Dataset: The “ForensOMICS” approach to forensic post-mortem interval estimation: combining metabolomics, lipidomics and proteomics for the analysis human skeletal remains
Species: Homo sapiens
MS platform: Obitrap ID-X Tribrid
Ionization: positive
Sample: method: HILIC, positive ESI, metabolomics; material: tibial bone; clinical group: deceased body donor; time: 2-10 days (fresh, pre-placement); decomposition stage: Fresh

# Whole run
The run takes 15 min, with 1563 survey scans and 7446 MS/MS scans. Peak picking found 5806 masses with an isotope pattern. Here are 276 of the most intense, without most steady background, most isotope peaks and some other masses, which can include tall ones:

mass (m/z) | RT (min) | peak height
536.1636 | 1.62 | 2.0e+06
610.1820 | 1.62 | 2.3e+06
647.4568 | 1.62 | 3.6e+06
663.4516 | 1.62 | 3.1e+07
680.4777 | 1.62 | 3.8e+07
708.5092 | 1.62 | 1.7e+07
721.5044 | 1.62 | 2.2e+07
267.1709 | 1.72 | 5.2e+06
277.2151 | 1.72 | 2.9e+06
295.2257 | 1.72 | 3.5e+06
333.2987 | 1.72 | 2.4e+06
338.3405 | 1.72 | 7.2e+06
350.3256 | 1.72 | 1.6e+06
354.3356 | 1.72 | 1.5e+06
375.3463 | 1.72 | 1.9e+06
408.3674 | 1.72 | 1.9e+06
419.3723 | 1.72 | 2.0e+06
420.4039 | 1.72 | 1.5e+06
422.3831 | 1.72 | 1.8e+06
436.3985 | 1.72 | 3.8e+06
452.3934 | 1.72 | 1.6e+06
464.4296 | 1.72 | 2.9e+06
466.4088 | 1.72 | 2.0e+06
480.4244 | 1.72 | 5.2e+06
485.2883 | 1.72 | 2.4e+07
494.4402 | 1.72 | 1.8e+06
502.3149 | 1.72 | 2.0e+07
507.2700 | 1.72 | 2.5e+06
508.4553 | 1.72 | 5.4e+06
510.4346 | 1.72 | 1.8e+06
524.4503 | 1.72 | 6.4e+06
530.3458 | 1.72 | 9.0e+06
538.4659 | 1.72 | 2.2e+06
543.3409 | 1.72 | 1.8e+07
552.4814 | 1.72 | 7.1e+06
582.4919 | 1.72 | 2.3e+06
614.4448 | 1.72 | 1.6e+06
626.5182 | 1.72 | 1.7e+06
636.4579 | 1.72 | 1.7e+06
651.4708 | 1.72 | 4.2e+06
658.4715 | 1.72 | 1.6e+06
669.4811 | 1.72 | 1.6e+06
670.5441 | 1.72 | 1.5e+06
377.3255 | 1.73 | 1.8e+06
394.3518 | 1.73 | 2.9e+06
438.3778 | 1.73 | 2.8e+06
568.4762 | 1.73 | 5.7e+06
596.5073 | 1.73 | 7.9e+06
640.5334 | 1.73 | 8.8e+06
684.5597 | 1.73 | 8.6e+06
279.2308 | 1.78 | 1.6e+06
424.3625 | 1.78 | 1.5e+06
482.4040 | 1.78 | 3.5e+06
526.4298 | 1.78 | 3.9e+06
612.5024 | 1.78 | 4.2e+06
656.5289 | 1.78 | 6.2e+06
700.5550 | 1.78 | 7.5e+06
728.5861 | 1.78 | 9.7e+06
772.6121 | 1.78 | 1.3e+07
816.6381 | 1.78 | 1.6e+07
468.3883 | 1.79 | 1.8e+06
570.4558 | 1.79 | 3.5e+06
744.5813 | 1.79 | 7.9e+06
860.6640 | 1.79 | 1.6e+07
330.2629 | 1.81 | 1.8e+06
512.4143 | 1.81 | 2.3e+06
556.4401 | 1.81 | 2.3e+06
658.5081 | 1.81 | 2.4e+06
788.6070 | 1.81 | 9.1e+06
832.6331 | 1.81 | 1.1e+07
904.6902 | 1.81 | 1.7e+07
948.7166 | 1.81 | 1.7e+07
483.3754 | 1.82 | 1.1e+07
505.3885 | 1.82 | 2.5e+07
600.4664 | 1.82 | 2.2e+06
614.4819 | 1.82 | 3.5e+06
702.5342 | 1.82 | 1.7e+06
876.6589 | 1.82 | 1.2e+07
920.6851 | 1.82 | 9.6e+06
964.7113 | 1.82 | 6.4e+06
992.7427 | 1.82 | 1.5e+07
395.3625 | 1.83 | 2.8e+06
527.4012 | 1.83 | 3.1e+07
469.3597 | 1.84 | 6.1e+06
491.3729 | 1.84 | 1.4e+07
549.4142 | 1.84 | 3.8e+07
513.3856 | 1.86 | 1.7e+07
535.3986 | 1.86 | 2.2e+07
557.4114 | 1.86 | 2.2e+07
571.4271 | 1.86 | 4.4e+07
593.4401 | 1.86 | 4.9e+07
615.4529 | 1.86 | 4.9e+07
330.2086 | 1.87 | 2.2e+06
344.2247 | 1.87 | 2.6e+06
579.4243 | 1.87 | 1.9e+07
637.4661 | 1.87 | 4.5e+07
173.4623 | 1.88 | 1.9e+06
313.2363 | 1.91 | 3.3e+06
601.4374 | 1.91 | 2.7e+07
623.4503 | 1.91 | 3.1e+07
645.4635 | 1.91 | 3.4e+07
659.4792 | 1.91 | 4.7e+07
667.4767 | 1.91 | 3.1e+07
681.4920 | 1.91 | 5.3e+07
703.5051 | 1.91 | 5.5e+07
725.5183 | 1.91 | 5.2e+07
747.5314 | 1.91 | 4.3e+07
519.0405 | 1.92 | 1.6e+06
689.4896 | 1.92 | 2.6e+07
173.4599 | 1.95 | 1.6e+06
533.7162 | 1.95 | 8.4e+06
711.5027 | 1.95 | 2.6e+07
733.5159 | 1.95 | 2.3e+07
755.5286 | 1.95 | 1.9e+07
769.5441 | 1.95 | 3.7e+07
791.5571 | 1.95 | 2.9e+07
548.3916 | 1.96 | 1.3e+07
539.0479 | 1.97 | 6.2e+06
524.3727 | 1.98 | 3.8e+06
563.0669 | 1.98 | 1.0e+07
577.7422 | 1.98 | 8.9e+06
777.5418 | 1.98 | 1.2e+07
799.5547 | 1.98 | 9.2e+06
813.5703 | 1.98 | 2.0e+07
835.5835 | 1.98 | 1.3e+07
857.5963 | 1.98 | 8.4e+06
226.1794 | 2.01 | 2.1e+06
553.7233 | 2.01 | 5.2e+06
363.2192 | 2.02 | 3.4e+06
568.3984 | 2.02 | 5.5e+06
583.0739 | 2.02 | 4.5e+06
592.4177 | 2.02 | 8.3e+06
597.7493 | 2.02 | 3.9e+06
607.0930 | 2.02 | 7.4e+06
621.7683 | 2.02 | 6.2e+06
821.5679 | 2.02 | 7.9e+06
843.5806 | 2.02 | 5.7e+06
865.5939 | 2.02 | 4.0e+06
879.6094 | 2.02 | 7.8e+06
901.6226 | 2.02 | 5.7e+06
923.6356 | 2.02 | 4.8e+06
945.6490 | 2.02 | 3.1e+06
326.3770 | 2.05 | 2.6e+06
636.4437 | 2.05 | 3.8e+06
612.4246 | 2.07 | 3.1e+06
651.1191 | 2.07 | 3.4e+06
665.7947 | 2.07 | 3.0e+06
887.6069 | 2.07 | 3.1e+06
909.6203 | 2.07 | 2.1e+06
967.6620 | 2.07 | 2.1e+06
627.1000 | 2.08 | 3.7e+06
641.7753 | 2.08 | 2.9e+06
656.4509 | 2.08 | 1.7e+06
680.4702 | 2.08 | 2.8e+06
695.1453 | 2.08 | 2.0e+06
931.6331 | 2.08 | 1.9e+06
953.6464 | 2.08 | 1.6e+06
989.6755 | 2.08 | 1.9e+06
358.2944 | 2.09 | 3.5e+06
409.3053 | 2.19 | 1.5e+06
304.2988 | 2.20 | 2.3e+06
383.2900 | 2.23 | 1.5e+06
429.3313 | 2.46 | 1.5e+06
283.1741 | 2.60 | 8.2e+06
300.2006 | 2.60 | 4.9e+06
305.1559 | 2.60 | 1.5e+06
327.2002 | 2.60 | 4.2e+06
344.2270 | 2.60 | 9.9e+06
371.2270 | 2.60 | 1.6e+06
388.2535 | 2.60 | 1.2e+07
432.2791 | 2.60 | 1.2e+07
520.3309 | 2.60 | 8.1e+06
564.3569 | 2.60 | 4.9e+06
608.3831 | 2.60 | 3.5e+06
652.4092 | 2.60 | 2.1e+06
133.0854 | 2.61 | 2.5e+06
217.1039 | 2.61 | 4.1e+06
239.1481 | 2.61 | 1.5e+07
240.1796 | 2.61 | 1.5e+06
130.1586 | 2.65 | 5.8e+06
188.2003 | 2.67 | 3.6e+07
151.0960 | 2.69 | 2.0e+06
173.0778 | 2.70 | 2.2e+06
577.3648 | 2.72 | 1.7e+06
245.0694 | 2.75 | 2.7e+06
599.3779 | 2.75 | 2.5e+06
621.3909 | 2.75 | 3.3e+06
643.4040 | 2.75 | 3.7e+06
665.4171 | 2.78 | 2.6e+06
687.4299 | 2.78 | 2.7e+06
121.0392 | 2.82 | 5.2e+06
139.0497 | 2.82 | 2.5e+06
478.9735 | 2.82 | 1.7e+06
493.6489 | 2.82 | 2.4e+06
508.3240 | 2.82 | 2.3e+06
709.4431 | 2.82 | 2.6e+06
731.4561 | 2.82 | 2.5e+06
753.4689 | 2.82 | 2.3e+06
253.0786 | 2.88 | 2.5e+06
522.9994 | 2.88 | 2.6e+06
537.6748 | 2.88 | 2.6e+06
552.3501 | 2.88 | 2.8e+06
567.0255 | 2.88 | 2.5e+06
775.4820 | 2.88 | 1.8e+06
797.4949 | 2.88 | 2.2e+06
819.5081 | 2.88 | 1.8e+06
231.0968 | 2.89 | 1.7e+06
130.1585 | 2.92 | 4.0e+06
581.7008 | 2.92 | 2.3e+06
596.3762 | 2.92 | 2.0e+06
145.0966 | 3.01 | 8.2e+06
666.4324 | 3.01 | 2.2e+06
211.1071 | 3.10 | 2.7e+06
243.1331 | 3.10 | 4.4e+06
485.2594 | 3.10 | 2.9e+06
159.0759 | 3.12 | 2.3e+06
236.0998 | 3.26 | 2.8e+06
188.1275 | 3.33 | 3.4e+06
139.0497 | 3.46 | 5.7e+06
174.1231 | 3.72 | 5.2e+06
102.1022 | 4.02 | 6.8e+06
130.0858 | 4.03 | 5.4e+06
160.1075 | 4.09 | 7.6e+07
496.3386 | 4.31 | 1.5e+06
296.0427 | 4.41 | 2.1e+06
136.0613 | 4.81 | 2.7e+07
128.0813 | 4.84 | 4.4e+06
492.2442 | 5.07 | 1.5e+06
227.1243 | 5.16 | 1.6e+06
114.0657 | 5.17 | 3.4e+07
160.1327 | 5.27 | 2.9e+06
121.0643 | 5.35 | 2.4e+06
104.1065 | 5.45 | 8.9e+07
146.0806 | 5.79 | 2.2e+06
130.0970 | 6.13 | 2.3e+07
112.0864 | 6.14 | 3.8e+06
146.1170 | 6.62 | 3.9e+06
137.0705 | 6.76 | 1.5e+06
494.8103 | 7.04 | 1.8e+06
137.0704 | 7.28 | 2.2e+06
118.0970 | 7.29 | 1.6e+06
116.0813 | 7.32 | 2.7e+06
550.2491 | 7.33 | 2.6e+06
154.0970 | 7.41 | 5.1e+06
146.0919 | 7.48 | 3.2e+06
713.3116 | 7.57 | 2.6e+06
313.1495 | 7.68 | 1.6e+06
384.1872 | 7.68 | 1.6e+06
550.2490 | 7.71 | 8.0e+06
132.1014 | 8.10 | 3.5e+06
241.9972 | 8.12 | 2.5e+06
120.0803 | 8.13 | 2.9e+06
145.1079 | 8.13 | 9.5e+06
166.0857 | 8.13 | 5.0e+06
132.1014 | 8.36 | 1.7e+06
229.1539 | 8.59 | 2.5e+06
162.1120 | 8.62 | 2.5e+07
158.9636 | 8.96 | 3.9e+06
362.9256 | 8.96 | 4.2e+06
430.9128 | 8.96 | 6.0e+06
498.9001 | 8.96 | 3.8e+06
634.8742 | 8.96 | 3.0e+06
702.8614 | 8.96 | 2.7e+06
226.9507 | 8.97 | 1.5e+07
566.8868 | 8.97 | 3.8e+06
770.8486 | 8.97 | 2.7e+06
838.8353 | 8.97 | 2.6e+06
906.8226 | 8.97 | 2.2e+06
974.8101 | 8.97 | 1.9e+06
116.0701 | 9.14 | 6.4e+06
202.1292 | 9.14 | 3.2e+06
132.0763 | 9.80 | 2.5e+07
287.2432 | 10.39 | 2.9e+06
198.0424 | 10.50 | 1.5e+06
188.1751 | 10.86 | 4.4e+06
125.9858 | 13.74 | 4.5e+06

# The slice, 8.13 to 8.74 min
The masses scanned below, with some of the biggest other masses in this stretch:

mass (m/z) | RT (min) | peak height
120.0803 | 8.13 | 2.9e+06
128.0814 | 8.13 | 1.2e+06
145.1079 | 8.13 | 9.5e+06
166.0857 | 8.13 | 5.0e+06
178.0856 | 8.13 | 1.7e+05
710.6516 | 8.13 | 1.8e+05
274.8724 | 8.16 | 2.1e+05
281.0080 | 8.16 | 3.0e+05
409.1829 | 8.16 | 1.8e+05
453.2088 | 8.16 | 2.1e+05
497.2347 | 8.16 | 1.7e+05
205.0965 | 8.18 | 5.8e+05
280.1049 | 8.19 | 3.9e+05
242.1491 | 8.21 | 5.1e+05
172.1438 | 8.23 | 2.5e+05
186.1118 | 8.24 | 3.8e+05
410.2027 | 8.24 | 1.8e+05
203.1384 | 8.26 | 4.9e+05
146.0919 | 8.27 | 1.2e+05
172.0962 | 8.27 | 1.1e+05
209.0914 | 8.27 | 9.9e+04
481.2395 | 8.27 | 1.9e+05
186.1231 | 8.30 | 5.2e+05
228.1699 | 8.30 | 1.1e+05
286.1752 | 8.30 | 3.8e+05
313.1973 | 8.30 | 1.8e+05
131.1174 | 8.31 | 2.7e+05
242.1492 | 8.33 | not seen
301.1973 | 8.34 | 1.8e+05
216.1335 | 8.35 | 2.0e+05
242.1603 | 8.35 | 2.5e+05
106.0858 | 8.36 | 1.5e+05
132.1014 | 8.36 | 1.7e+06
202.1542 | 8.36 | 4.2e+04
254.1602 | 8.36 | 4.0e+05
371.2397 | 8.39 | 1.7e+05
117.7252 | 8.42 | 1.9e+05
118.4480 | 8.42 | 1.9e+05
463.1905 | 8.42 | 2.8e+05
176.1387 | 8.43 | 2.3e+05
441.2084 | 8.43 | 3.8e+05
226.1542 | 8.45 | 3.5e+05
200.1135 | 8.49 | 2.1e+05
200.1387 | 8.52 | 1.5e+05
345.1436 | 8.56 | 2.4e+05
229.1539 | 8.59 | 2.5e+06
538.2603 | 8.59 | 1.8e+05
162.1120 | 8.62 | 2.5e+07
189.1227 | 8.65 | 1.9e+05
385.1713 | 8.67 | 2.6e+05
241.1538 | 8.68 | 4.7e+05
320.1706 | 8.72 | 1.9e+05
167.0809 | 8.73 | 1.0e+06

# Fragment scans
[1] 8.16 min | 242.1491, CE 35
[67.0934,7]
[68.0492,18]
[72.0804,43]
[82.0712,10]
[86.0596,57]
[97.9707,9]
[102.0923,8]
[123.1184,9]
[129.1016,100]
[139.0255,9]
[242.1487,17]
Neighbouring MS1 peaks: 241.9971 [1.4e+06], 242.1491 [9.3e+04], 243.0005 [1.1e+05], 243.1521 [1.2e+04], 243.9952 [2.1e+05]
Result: [M+H]+ of C11H19N3O3; probably O=C(NCC(=O)N1CCCC1)C1CC(O)CN1 or a near isomer. Estimated probability 0.76. Likely class: Carboxylic acids and derivatives. The spectrum may be mixed.
Peaks:
- 68.0492 = C4H6N+
- 72.0804 = C4H10N+
- 86.0596 = C4H8NO+
- 129.1016 = C6H13N2O+
- 242.1487 = C11H20N3O3+ (precursor)

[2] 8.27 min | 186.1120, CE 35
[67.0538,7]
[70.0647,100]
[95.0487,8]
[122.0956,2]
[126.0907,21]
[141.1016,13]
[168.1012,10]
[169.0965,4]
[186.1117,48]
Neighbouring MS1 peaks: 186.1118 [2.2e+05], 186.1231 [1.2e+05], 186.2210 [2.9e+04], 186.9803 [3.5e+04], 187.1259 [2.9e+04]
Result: The ion is C9H16NO3+. Estimated probability 0.99.
Peaks:
- 67.0538 = C5H7+
- 70.0647 = C4H8N+
- 95.0487 = C6H7O+ loss of C3H9NO2
- 126.0907 = C7H12NO+ loss of C2H4O2
- 168.1012 = C9H14NO2+ loss of H2O
- 186.1117 = C9H16NO3+ (precursor)

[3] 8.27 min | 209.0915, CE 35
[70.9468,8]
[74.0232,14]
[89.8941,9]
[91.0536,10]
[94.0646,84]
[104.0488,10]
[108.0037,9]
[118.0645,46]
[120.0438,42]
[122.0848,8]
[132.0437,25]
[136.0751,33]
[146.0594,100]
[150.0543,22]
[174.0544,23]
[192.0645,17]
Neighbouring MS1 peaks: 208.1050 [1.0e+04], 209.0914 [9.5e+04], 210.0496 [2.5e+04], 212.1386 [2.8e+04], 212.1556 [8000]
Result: Level 2: Kynurenine | C10H12N2O3 | [M+H]+ | Nc1ccccc1C(=O)CC(N)C(=O)O. Class: Organic oxygen compounds / Organooxygen compounds.
Peaks:
- 74.0232 = C2H4NO2+
- 94.0646 = C6H8N+ (*c1ccccc1N)
- 104.0488 = C7H6N+
- 118.0645 = C8H8N+ loss of C2H5NO3
- 120.0438 = C7H6NO+ (*C(=O)c1ccccc1N)
- 132.0437 = C8H6NO+ loss of C2H7NO2
- 136.0751 = C8H10NO+ (*CC(=O)c1ccccc1N)
- 146.0594 = C9H8NO+ loss of CH5NO2
- 150.0543 = C8H8NO2+ loss of C2H5NO
- 174.0544 = C10H8NO2+ loss of H2O + NH3
- 192.0645 = C10H10NO3+ loss of NH3

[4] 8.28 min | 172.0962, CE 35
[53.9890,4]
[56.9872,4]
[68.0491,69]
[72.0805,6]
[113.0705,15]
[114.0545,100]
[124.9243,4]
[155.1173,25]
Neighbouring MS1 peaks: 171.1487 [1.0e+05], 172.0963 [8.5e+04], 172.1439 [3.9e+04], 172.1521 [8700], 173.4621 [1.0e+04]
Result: Ion C8H14NO3+, likely [M+H]+ of C8H13NO3; structure open. Estimated probability 0.82.
Candidates for C8H13NO3 [M+H]+, with the chance of each:
- 15% CC(=O)CC1CCC(C(=O)O)N1 (in silico)
- 85% something else
Peaks:
- 68.0491 = C4H6N+
- 72.0805 = C4H10N+
- 114.0545 = C5H8NO2+ loss of C3H6O

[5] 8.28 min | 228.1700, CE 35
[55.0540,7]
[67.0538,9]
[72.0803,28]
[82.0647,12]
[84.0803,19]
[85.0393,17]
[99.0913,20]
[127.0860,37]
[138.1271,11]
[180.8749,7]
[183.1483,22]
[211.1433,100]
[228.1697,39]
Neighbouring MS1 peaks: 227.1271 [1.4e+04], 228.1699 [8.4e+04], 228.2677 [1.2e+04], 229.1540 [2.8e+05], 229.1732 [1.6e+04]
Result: The ion is C11H22N3O2+. Estimated probability 0.97. Likely class: Carboxylic acids and derivatives.
Candidates for C11H21N3O2 [M+H]+, with the chance of each:
- 10% 3-(4-aminobutyl)-6-propan-2-ylpiperazine-2,5-dione, CC(C)C1NC(=O)C(CCCCN)NC1=O (in silico)
- 90% something else
Peaks:
- 55.0540 = C4H7+
- 67.0538 = C5H7+
- 72.0803 = C4H10N+
- 82.0647 = C5H8N+
- 84.0803 = C5H10N+
- 85.0393 = C3H5N2O+
- 99.0913 = C5H11N2+
- 127.0860 = C6H11N2O+
- 138.1271 = C9H16N+ loss of C2H6N2O2
- 183.1483 = C10H19N2O+ loss of CH3NO
- 211.1433 = C11H19N2O2+ loss of NH3
- 228.1697 = C11H22N3O2+ (precursor)

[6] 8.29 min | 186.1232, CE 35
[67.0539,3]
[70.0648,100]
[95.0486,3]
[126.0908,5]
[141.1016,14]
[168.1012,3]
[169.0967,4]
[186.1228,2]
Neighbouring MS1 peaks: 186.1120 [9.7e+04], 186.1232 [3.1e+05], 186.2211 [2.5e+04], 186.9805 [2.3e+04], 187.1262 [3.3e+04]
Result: The ion is C8H16N3O2+. Estimated probability 1.00. Likely class: Carboxylic acids and derivatives.
Peaks:
- 70.0648 = C4H8N+
- 126.0908 = C7H12NO+ loss of CH4N2O
- 141.1016 = C7H13N2O+ loss of CH3NO
- 186.1228 = C8H16N3O2+ (precursor)

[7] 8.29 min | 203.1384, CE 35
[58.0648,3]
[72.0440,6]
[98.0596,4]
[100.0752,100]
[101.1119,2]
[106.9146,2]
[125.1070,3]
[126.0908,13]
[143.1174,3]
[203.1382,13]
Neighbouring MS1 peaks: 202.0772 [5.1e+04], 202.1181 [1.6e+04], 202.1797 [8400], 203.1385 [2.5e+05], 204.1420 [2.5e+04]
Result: The ion is C9H19N2O3+. Estimated probability 1.00. Likely class: Carboxylic acids and derivatives.
Peaks:
- 72.0440 = C3H6NO+
- 100.0752 = C5H10NO+
- 126.0908 = C7H12NO+ loss of C2H7NO2
- 203.1382 = C9H19N2O3+ (precursor)

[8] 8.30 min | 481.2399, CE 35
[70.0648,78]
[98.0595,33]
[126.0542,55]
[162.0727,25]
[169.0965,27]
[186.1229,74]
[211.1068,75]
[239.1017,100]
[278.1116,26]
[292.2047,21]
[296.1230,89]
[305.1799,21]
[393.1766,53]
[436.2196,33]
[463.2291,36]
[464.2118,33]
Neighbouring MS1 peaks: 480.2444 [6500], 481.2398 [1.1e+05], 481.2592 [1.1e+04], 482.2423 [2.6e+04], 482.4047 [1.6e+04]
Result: Ion C21H33N6O7+, likely [M+H]+ of C21H32N6O7; structure open. Estimated probability 0.90.
Candidates for C21H32N6O7 [M+H]+, with the chance of each:
- 22% CC(NC(=O)C1CCCN1C(=O)CNC(=O)C1CC(O)CN1C(=O)C1CCCN1C=O)C(N)=O (in silico)
- 78% something else
Peaks:
- 70.0648 = C4H8N+
- 98.0595 = C5H8NO+
- 126.0542 = C6H8NO2+
- 169.0965 = C8H13N2O2+
- 186.1229 = C8H16N3O2+
- 211.1068 = C10H15N2O3+
- 239.1017 = C11H15N2O4+
- 278.1116 = C13H16N3O4+
- 296.1230 = C13H18N3O5+
- 305.1799 = C12H25N4O5+
- 463.2291 = C21H31N6O6+ loss of H2O
- 464.2118 = C21H30N5O7+ loss of NH3

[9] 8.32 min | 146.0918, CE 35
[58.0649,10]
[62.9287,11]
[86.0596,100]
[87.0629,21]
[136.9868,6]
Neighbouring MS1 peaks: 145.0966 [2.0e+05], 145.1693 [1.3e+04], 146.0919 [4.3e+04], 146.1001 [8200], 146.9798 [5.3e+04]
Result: Ion C5H12N3O2+, likely [M+H]+ of C5H11N3O2; structure open. Estimated probability 0.86.
Peaks:
- 58.0649 = C3H8N+ loss of C2H4N2O2
- 86.0596 = C4H8NO+ loss of CH4N2O

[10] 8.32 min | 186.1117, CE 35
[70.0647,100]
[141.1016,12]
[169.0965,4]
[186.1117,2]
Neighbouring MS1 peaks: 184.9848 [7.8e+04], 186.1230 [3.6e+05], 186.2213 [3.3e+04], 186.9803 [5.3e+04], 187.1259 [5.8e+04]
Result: Ion C9H16NO3+, likely [M+H]+ of C9H15NO3; structure open. Estimated probability 0.90.
Peaks:
- 70.0647 = C4H8N+
- 186.1117 = C9H16NO3+ (precursor)

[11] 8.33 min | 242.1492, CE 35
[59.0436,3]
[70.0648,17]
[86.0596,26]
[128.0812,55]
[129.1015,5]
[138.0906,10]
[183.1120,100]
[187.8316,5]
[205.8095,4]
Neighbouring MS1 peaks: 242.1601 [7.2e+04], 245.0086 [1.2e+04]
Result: Ion formula probably C11H20N3O3+. Estimated probability 0.81. Likely class: Carboxylic acids and derivatives.
Peaks:
- 70.0648 = C4H8N+
- 86.0596 = C4H8NO+
- 128.0812 = C5H10N3O+
- 129.1015 = C6H13N2O+
- 138.0906 = C8H12NO+
- 183.1120 = C9H15N2O2+ loss of C2H5NO

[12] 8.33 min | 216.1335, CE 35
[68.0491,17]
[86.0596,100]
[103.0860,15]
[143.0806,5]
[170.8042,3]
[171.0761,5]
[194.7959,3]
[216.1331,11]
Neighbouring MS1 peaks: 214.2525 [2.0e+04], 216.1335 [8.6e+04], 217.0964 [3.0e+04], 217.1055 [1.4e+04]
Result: Ion C9H18N3O3+, likely [M+H]+ of C9H17N3O3; structure open. Estimated probability 1.00. Likely class: Carboxylic acids and derivatives.
Candidates for C9H17N3O3 [M+H]+, with the chance of each:
- 43% CCNC(=O)CNC(=O)C1CC(O)CN1
- 36% CN(C)C(=O)CNC(=O)C1CC(O)CN1
- 21% something else
Peaks:
- 68.0491 = C4H6N+
- 86.0596 = C4H8NO+
- 103.0860 = C4H11N2O+
- 143.0806 = C6H11N2O2+ loss of C3H7NO
- 171.0761 = C7H11N2O3+ loss of C2H7N
- 216.1331 = C9H18N3O3+ (precursor)

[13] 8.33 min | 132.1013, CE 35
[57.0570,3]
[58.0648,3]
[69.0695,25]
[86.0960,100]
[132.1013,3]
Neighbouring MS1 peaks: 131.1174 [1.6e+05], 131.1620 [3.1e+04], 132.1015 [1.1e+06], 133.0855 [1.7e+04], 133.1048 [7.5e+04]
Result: The ion is C6H14NO2+. Estimated probability 1.00. Likely class: Carboxylic acids and derivatives.
Peaks:
- 69.0695 = C5H9+ loss of CH5NO2
- 86.0960 = C5H12N+ loss of CH2O2
- 132.1013 = C6H14NO2+ (precursor)

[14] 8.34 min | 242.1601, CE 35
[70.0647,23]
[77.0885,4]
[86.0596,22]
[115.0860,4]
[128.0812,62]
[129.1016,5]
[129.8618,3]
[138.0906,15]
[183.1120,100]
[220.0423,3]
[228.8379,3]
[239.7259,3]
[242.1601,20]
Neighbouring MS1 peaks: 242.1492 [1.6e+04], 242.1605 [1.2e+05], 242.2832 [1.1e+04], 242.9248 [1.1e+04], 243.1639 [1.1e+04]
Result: Ion C10H20N5O2+, likely [M+H]+ of C10H19N5O2; structure open. Estimated probability 0.98. Likely class: Carboxylic acids and derivatives.
Candidates for C10H19N5O2 [M+H]+, with the chance of each:
- 15% NC(=O)C1CCCN1C(=O)CCCN=C(N)N (in silico)
- 4% NC(N)=NCCCC(=O)NC(=O)C1CCCN1 (in silico)
- 3% NC(N)=NCCCC(=O)NC1CCCNC1=O (in silico)
- 78% something else
Peaks:
- 70.0647 = C4H8N+
- 86.0596 = C4H8NO+
- 128.0812 = C5H10N3O+
- 129.1016 = C6H13N2O+
- 138.0906 = C8H12NO+
- 183.1120 = C9H15N2O2+ loss of CH5N3
- 242.1601 = C10H20N5O2+ (precursor)

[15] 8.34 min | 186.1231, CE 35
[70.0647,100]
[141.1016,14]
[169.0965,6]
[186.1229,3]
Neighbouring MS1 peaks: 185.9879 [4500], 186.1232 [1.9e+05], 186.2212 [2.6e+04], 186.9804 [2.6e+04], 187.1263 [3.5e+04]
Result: The ion is C8H16N3O2+. Estimated probability 1.00. Likely class: Carboxylic acids and derivatives.
Peaks:
- 70.0647 = C4H8N+
- 141.1016 = C7H13N2O+ loss of CH3NO
- 169.0965 = C8H13N2O2+ loss of NH3
- 186.1229 = C8H16N3O2+ (precursor)

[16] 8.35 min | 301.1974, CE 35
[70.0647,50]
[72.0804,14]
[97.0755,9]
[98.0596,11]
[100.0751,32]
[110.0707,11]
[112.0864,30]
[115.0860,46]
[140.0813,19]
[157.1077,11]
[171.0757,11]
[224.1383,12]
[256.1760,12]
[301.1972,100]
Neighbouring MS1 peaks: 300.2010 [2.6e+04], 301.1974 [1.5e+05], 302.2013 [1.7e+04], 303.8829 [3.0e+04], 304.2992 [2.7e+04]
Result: Ion C12H25N6O3+, likely [M+H]+ of C12H24N6O3; structure open. Estimated probability 0.89.
Peaks:
- 70.0647 = C4H8N+
- 72.0804 = C4H10N+
- 97.0755 = C5H9N2+
- 98.0596 = C5H8NO+
- 100.0751 = C5H10NO+
- 110.0707 = C5H8N3+
- 112.0864 = C5H10N3+
- 115.0860 = C5H11N2O+
- 140.0813 = C6H10N3O+
- 157.1077 = C6H13N4O+
- 171.0757 = C7H11N2O3+
- 224.1383 = C11H18N3O2+ loss of CH7N3O
- 256.1760 = C11H22N5O2+ loss of CH3NO
- 301.1972 = C12H25N6O3+ (precursor)

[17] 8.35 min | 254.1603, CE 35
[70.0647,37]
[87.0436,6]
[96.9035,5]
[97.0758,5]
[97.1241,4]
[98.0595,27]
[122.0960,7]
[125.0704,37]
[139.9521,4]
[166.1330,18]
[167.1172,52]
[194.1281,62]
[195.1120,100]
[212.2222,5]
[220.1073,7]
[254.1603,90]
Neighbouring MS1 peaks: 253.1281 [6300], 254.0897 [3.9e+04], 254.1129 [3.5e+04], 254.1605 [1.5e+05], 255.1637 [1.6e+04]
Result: The ion is C11H20N5O2+. Estimated probability 1.00. Likely class: Carboxylic acids and derivatives.
Peaks:
- 70.0647 = C4H8N+
- 87.0436 = C4H7O2+
- 97.0758 = C5H9N2+
- 98.0595 = C5H8NO+
- 122.0960 = C8H12N+
- 125.0704 = C6H9N2O+
- 166.1330 = C9H16N3+ loss of C2H4N2O2
- 167.1172 = C9H15N2O+ loss of C2H5N3O
- 194.1281 = C10H16N3O+ loss of CH4N2O
- 195.1120 = C10H15N2O2+ loss of CH5N3
- 254.1603 = C11H20N5O2+ (precursor)

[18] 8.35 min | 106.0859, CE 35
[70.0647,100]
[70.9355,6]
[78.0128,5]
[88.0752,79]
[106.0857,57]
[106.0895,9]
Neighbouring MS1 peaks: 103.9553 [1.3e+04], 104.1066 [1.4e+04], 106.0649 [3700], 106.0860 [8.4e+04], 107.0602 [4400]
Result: Ion C4H12NO2+, likely [M+H]+ of C4H11NO2; structure open. Estimated probability 0.90.
Candidates for C4H11NO2 [M+H]+, with the chance of each:
- 41% Diethanolamine, OCCNCCO
- 59% something else
Peaks:
- 70.0647 = C4H8N+ loss of 2 H2O
- 88.0752 = C4H10NO+ loss of H2O
- 106.0857 = C4H12NO2+ (precursor)

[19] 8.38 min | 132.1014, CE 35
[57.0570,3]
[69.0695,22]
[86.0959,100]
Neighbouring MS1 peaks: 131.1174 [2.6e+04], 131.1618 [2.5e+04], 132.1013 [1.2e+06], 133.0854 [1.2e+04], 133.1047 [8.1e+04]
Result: The ion is C6H14NO2+. Estimated probability 1.00. Likely class: Carboxylic acids and derivatives.
Peaks:
- 69.0695 = C5H9+ loss of CH5NO2
- 86.0959 = C5H12N+ loss of CH2O2

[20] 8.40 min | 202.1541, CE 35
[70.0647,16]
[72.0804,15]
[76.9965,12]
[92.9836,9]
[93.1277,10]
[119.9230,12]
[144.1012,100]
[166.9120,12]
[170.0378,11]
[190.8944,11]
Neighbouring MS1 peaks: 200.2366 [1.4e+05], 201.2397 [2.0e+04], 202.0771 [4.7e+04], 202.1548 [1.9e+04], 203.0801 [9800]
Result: Ion formula probably C9H20N3O2+. Estimated probability 0.89. The spectrum may be mixed.
Peaks:
- 70.0647 = C4H8N+
- 72.0804 = C4H10N+
- 144.1012 = C7H14NO2+ loss of C2H6N2

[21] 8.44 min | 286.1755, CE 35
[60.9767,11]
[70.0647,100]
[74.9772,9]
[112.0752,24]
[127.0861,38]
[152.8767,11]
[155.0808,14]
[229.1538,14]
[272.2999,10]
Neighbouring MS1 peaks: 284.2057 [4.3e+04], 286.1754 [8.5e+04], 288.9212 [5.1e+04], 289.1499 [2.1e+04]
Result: Ion C13H24N3O4+, likely [M+H]+ of C13H23N3O4; structure open. Estimated probability 0.95.
Peaks:
- 70.0647 = C4H8N+
- 112.0752 = C6H10NO+
- 127.0861 = C6H11N2O+
- 155.0808 = C7H11N2O2+
- 229.1538 = C11H21N2O3+ loss of C2H3NO

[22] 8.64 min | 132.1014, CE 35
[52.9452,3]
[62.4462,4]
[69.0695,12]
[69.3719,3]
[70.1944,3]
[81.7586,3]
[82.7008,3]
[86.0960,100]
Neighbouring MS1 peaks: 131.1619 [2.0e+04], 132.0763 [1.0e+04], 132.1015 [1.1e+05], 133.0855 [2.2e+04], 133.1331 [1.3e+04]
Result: Ion C6H14NO2+, likely [M+H]+ of C6H13NO2; structure open. Estimated probability 0.78. Likely class: Carboxylic acids and derivatives.
Candidates for C6H13NO2 [M+H]+, with the chance of each:
- 21% Isoleucine, CCC(C)C(N)C(=O)O
- 17% Leucine, CC(C)CC(N)C(=O)O
- 5% Norleucine, CCCCC(N)C(=O)O
- 57% something else
Peaks:
- 69.0695 = C5H9+ loss of CH5NO2
- 86.0960 = C5H12N+ loss of CH2O2

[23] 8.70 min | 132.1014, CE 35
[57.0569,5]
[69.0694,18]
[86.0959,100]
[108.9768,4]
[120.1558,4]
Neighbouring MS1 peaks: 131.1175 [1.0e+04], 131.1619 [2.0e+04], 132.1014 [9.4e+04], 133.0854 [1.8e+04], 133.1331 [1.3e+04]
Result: Ion C6H14NO2+, likely [M+H]+ of C6H13NO2; structure open. Estimated probability 0.99.
Candidates for C6H13NO2 [M+H]+, with the chance of each:
- 42% Isoleucine, CCC(C)C(N)C(=O)O
- 58% something else
Peaks:
- 69.0694 = C5H9+ loss of CH5NO2
- 86.0959 = C5H12N+ loss of CH2O2

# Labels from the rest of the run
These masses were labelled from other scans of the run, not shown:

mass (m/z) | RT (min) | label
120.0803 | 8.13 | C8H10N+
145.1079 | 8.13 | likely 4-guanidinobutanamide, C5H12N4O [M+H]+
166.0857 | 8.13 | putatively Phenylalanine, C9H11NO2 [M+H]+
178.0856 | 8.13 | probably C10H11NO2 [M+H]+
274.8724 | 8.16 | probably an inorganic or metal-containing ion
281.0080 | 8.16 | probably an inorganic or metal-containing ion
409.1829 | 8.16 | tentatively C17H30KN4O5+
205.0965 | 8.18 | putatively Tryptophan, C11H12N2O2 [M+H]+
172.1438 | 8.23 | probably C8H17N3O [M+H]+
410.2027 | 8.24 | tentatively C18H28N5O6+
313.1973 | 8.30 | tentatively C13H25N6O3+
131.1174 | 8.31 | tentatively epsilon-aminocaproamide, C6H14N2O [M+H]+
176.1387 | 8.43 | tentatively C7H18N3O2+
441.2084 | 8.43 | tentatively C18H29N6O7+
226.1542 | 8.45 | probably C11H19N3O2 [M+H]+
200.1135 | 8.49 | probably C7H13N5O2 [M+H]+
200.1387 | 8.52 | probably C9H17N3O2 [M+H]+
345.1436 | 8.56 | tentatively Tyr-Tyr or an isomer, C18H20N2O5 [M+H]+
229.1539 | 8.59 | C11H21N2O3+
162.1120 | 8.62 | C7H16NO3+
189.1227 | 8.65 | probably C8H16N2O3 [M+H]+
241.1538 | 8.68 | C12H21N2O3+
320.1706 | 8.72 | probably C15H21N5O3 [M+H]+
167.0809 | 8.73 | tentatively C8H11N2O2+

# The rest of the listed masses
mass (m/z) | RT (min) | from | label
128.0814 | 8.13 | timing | probably [M+H-NH3]+ of the molecule that gives 145.1079 (likely 4-guanidinobutanamide)
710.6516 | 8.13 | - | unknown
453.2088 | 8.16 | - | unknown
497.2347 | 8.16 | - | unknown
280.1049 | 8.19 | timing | probably [M+K]+ of the molecule that gives 242.1491 (likely O=C(NCC(=O)N1CCCC1)C1CC(O)CN1 or an isomer)
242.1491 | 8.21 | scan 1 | likely O=C(NCC(=O)N1CCCC1)C1CC(O)CN1 or an isomer, C11H19N3O3 [M+H]+ (the spectrum may be mixed)
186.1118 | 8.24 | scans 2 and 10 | probably C9H15NO3 [M+H]+
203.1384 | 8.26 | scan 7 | C9H19N2O3+
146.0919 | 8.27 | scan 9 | probably C5H11N3O2 [M+H]+
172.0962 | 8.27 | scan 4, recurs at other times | probably C8H13NO3 [M+H]+ (perhaps background, or a peak's tail)
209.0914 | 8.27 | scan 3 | putatively Kynurenine, C10H12N2O3 [M+H]+
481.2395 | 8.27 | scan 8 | probably C21H32N6O7 [M+H]+
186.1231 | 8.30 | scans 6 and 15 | C8H16N3O2+
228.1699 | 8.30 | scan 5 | C11H22N3O2+
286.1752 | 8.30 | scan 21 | probably C13H23N3O4 [M+H]+
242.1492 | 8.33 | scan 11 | tentatively C11H20N3O3+ (not in the survey scan, so doubtful)
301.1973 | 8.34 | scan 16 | probably C12H24N6O3 [M+H]+
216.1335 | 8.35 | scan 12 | probably C9H17N3O3 [M+H]+
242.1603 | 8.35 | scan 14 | probably C10H19N5O2 [M+H]+
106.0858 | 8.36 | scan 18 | probably C4H11NO2 [M+H]+
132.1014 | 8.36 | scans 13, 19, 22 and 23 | probably C6H13NO2 [M+H]+
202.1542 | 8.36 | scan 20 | tentatively C9H20N3O2+ (the spectrum may be mixed)
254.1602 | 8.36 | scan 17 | C11H20N5O2+
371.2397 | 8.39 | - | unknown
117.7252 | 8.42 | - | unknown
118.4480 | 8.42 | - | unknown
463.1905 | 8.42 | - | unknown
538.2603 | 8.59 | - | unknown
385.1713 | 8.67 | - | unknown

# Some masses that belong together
- At 8.13 min, 2 masses probably come from one molecule, likely 4-guanidinobutanamide (C5H12N4O): 145.1079 [M+H]+ and 128.0814 [M+H-NH3]+.
- At 8.21 min, 2 masses probably come from one molecule, likely O=C(NCC(=O)N1CCCC1)C1CC(O)CN1 or an isomer (C11H19N3O3): 242.1491 [M+H]+ and 280.1049 [M+K]+.